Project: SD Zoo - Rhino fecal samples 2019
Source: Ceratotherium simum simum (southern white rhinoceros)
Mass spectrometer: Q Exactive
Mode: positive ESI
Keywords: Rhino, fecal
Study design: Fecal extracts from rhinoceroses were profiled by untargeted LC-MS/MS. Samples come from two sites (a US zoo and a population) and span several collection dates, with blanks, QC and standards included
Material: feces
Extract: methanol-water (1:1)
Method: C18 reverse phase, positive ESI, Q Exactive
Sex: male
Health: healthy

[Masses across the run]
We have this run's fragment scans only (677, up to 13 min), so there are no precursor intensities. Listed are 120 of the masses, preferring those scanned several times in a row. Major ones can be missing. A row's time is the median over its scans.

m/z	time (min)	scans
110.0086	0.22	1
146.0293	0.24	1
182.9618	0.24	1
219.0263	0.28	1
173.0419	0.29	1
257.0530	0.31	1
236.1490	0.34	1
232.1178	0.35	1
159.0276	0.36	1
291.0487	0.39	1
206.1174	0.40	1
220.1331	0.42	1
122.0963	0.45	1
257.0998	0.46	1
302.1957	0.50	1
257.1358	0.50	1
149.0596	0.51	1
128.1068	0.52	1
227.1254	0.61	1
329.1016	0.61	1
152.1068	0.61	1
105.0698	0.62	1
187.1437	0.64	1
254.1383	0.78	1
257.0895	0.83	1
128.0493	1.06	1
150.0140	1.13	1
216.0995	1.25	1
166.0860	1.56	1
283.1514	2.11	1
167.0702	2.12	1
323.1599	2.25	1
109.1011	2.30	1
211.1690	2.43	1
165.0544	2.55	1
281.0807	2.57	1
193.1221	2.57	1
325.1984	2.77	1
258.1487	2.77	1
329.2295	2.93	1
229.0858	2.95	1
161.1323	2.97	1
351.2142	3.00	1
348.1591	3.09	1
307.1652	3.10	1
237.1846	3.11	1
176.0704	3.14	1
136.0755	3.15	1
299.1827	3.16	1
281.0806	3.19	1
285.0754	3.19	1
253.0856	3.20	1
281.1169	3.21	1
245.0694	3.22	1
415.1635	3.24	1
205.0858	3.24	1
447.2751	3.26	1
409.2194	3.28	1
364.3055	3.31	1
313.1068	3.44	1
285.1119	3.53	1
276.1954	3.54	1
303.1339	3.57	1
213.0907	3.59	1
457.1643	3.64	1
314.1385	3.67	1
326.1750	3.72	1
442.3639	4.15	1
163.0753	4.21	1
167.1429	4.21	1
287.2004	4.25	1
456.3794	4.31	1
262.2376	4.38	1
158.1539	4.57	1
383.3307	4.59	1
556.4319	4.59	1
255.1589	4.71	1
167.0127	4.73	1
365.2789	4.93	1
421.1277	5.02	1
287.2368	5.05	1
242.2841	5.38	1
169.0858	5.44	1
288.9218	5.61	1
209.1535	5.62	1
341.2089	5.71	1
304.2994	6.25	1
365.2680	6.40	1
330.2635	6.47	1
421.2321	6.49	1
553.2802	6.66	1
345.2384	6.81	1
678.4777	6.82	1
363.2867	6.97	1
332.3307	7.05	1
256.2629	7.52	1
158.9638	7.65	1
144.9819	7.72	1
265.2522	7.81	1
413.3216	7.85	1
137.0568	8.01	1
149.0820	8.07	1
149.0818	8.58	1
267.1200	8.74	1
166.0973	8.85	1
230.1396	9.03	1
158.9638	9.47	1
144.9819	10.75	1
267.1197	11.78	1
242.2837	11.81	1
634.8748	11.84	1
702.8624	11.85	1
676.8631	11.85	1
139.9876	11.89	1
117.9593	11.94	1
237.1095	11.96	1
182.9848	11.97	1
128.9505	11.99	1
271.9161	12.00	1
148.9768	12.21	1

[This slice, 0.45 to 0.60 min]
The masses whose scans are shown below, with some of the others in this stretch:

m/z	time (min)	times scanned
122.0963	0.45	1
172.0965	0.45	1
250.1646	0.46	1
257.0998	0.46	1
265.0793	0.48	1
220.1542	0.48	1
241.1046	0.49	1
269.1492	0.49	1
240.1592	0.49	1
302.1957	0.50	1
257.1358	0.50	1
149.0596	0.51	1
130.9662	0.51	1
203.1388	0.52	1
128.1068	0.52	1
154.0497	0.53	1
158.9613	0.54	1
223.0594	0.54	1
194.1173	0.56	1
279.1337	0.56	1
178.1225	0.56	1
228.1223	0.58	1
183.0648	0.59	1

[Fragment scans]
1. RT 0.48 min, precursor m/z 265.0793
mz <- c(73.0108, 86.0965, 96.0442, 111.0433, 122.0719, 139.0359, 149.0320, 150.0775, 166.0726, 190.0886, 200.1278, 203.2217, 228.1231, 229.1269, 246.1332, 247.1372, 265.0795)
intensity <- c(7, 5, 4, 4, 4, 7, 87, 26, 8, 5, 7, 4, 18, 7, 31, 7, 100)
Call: Tentatively Thymidine, Cc1cn(C2CC(O)C(CO)O2)c(=O)[nH]c1=O (C10H14N2O5, [M+Na]+). (p = 0.51).
Chance of each structure for C10H14N2O5 [M+Na]+: 51% Thymidine, Cc1cn(C2CC(O)C(CO)O2)c(=O)[nH]c1=O; 7% Cc1cn(C2OCC(O)C2CO)c(=O)nc1O; 42% none of these
Annotated peaks: 265.0795: precursor; 149.0320: C5H6N2NaO2+; 139.0359: C5H8NaO3+; 111.0433: C6H7O2+; 96.0442: C5H6NO+; 86.0965: C5H12N+

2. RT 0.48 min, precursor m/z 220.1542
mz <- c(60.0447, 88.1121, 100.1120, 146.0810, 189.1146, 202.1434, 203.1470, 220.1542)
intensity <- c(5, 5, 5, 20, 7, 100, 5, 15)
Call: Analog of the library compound (CCCC(C)NC(C=O)C(O)C(O)C(O)CO); mass difference -30.0106, -CH2O. So [M+H]+ of C10H21NO4. Treat the relationship as a lead only.
Annotated peaks: 220.1542: precursor; 202.1434: C10H20NO3+ (H2O lost); 100.1120: C6H14N+; 60.0447: C2H6NO+

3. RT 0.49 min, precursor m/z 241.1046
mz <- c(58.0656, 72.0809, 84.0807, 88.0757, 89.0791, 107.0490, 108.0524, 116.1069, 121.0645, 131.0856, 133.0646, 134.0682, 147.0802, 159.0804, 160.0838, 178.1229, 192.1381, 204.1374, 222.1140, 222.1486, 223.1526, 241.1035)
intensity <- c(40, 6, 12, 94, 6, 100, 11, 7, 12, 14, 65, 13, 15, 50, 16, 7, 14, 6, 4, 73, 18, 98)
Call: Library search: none. No confident formula. Low-mass fragments fit 131.0856 C10H11+, 88.0757 C4H10NO+, 84.0807 C5H10N+, 72.0809 C4H10N+, 58.0656 C3H8N+.

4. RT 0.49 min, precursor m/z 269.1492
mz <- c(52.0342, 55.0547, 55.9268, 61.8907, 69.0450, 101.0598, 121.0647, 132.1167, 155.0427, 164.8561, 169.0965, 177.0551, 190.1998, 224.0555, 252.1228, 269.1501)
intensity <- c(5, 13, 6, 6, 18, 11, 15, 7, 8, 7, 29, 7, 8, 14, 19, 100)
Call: Likely formula C13H20N2O4 ([M+H]+, ion C13H21N2O4+). (p = 0.72).
Annotated peaks: 269.1501: precursor; 252.1228: C13H18NO4+ (NH3 lost); 177.0551: C10H9O3+; 169.0965: C8H13N2O2+; 121.0647: C8H9O+; 101.0598: C5H9O2+; 69.0450: C3H5N2+; 55.0547: C4H7+

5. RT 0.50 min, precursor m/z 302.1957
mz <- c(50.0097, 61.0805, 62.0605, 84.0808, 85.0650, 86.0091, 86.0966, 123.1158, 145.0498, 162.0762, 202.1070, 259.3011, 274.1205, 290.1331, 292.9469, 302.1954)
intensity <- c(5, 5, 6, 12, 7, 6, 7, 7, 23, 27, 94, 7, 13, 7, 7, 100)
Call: [M+H]+ of C15H27NO5, probably CC1(C)CC(O)CC(C)(C)N1CCOC(=O)CCC(=O)O. (p = 0.71).
Chance of each structure for C15H27NO5 [M+H]+: 71% CC1(C)CC(O)CC(C)(C)N1CCOC(=O)CCC(=O)O; 29% none of these
Annotated peaks: 302.1954: precursor; 202.1070: C9H16NO4+; 162.0762: C6H12NO4+; 145.0498: C6H9O4+ (*CCOC(=O)CCC(=O)O); 123.1158: C9H15+; 86.0966: C5H12N+; 85.0650: C5H9O+; 84.0808: C5H10N+ tetrahydropyridinium (piperidine type); 62.0605: C2H8NO+

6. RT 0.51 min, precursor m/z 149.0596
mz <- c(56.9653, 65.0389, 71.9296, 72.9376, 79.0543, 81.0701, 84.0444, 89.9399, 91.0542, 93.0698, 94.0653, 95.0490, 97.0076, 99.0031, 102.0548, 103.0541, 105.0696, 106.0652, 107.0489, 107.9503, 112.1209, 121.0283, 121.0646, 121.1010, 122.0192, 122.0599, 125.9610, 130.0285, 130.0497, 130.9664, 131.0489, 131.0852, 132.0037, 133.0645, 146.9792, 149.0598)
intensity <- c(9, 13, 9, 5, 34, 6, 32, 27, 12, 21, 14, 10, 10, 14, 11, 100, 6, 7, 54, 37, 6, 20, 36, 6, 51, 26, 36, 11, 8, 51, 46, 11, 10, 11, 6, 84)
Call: Likely formula C9H8O2 ([M+H]+, ion C9H9O2+). (p = 0.83).
Annotated peaks: 149.0598: precursor; 131.0489: C9H7O+ (H2O lost); 121.0646: C8H9O+ (CO lost); 121.0283: C7H5O2+ (C2H4 lost); 107.0489: C7H7O+ (C2H2O lost); 105.0696: C8H9+ (CO2 lost); 103.0541: C8H7+ (CH2O2 lost); 95.0490: C6H7O+ (C3H2O lost); 93.0698: C7H9+ (C2O2 lost); 91.0542: C7H7+ (C2H2O2 lost); 79.0543: C6H7+ (C3H2O2 lost); 65.0389: C5H5+ (C4H4O2 lost)

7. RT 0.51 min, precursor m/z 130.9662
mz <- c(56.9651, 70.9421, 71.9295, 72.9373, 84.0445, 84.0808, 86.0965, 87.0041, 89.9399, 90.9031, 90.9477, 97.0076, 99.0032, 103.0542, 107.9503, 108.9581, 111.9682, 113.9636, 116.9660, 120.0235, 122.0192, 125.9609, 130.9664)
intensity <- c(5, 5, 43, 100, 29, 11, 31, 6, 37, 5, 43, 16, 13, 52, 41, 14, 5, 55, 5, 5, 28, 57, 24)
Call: Reads as inorganic or metal-containing ion. (p = 0.80)

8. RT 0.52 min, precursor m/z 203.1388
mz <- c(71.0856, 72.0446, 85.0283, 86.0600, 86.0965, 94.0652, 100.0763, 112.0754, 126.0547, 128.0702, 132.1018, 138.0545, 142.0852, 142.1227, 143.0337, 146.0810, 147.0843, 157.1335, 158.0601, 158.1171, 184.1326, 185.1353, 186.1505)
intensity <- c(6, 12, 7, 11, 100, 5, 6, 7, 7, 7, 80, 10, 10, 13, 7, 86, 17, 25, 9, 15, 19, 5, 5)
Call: Likely formula C9H18N2O3 ([M+H]+, ion C9H19N2O3+). (p = 0.97). Likely class: Carboxylic acids and derivatives.
Annotated peaks: 158.1171: C8H16NO2+ (CH3NO lost); 157.1335: C8H17N2O+ (CH2O2 lost); 146.0810: C6H12NO3+ (C3H7N lost); 142.1227: C8H16NO+ (CH3NO2 lost); 142.0852: C7H12NO2+ (C2H7NO lost); 132.1018: C6H14NO2+ (C3H5NO lost); 128.0702: C6H10NO2+ (C3H9NO lost); 126.0547: C6H8NO2+; 112.0754: C6H10NO+ (C3H9NO2 lost); 100.0763: C5H10NO+; 94.0652: C6H8N+; 86.0965: C5H12N+; 86.0600: C4H8NO+; 85.0283: C4H5O2+; 72.0446: C3H6NO+; 71.0856: C5H11+

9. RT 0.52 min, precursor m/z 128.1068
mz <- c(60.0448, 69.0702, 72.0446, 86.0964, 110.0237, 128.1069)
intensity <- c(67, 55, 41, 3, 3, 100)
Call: The ion is C7H14NO+. (p = 1.00).
Annotated peaks: 128.1069: precursor; 86.0964: C5H12N+ (C2H2O lost); 72.0446: C3H6NO+ (C4H8 lost); 69.0702: C5H9+ (C2H5NO lost); 60.0448: C2H6NO+ (C5H8 lost)

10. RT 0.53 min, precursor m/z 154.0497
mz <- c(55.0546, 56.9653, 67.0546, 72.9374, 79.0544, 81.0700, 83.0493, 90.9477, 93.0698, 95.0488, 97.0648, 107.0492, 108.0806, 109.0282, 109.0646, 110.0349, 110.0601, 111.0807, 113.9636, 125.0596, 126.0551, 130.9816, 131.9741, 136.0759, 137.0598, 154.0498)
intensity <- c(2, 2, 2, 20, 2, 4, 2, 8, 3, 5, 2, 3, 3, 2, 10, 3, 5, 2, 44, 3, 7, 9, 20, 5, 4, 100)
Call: Reads as inorganic or metal-containing ion. This scan alone may not settle the call. (p = 0.78)

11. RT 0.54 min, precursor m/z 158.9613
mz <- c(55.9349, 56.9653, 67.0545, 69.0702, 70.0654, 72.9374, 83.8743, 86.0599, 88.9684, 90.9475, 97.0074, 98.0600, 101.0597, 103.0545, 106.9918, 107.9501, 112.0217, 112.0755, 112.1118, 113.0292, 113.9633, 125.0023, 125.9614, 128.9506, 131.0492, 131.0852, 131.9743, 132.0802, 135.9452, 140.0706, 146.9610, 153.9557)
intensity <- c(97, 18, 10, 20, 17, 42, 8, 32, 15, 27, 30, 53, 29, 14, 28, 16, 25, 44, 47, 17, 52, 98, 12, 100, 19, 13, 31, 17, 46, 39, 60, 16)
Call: Reads as salt cluster ion. (p = 0.97)

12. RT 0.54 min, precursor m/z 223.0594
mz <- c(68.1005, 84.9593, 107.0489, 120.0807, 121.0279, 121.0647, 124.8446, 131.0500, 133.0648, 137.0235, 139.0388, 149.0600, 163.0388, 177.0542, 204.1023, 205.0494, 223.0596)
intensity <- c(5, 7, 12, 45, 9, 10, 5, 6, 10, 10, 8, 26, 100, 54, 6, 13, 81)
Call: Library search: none. No confident formula. Neutral losses: H2O to 205.0494, CH2O2 to 177.0542, C2H4O2 to 163.0388, C2H2O3 to 149.0600. Low-mass fragments fit 139.0388 C7H7O3+, 121.0647 C8H9O+, 121.0279 C7H5O2+, 107.0489 C7H7O+.

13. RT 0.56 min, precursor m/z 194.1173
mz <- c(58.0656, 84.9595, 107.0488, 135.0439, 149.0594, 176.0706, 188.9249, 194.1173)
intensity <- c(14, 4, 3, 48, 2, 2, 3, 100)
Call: Tentatively (4-carboxyphenyl)methyl-trimethylazanium, C[N+](C)(C)Cc1ccc(C(=O)O)cc1 (C11H16NO2, [M]+). (p = 0.56).
Chance of each structure for C11H16NO2 [M]+: 56% (4-carboxyphenyl)methyl-trimethylazanium, C[N+](C)(C)Cc1ccc(C(=O)O)cc1; 6% (3-carboxyphenyl)methyl-trimethylazanium, C[N+](C)(C)Cc1cccc(C(=O)O)c1; 38% none of these
Annotated peaks: 194.1173: precursor; 149.0594: C9H9O2+ (C2H7N lost); 135.0439: C8H7O2+ (C3H9N lost); 107.0488: C7H7O+ (C4H9NO lost); 58.0656: C3H8N+

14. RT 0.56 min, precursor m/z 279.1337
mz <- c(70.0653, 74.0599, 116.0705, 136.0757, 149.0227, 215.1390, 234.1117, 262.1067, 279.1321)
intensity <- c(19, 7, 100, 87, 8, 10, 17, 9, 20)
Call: Putatively tyrosyl-proline (C14H18N2O4, [M+H]+): NC(Cc1ccc(O)cc1)C(=O)N1CCCC1C(=O)O. Class: Organic acids and derivatives / Carboxylic acids and derivatives.
Annotated peaks: 279.1321: precursor; 262.1067: C14H16NO4+ (NH3 lost); 234.1117: C13H16NO3+ (CH3NO lost); 149.0227: C8H5O3+; 136.0757: C8H10NO+ tyrosine immonium; 116.0705: C5H10NO2+ (*N1CCCC1C(=O)O); 70.0653: C4H8N+ pyrrolinium (proline/pyrrolidine immonium)

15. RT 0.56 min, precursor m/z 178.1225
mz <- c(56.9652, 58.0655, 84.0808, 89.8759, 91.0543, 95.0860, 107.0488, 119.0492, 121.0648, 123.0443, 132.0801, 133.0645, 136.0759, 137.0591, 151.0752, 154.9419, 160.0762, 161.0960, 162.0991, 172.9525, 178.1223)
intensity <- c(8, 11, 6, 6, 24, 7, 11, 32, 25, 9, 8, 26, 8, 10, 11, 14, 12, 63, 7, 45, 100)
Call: Likely formula C11H15NO ([M+H]+, ion C11H16NO+). (p = 0.88).
Annotated peaks: 178.1223: precursor; 161.0960: C11H13O+ (NH3 lost); 136.0759: C8H10NO+ (C3H6 lost); 133.0645: C9H9O+ (C2H7N lost); 132.0801: C9H10N+ (C2H6O lost); 121.0648: C8H9O+ (C3H7N lost); 119.0492: C8H7O+ (C3H9N lost); 107.0488: C7H7O+ (C4H9N lost); 95.0860: C7H11+ (C4H5NO lost); 91.0543: C7H7+ (C4H9NO lost); 84.0808: C5H10N+ (C6H6O lost); 58.0655: C3H8N+

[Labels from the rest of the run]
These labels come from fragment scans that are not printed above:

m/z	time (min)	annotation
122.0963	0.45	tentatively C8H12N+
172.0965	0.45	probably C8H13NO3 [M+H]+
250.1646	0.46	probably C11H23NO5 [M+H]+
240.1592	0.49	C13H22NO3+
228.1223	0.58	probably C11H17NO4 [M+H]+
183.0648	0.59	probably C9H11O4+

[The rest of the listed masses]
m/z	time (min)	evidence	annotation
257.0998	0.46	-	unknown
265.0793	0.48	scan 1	tentatively Thymidine, C10H14N2O5 [M+Na]+
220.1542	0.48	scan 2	probably C10H21NO4 [M+H]+
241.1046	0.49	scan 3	unknown
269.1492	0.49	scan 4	probably C13H20N2O4 [M+H]+
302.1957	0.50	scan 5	likely CC1(C)CC(O)CC(C)(C)N1CCOC(=O)CCC(=O)O, C15H27NO5 [M+H]+, usually a lab contaminant
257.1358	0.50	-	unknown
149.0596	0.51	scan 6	probably C9H8O2 [M+H]+
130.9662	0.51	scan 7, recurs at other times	probably an inorganic or metal-containing ion (perhaps background, or a peak's tail)
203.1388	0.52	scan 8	probably C9H18N2O3 [M+H]+
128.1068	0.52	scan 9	C7H14NO+
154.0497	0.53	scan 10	probably an inorganic or metal-containing ion
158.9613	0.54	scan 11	probably a salt cluster ion
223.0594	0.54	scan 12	unknown
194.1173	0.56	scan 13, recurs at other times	tentatively (4-carboxyphenyl)methyl-trimethylazanium, C11H16NO2 [M]+, usually a lab contaminant (perhaps background, or a peak's tail)
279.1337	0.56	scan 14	putatively tyrosyl-proline, C14H18N2O4 [M+H]+
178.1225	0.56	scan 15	probably C11H15NO [M+H]+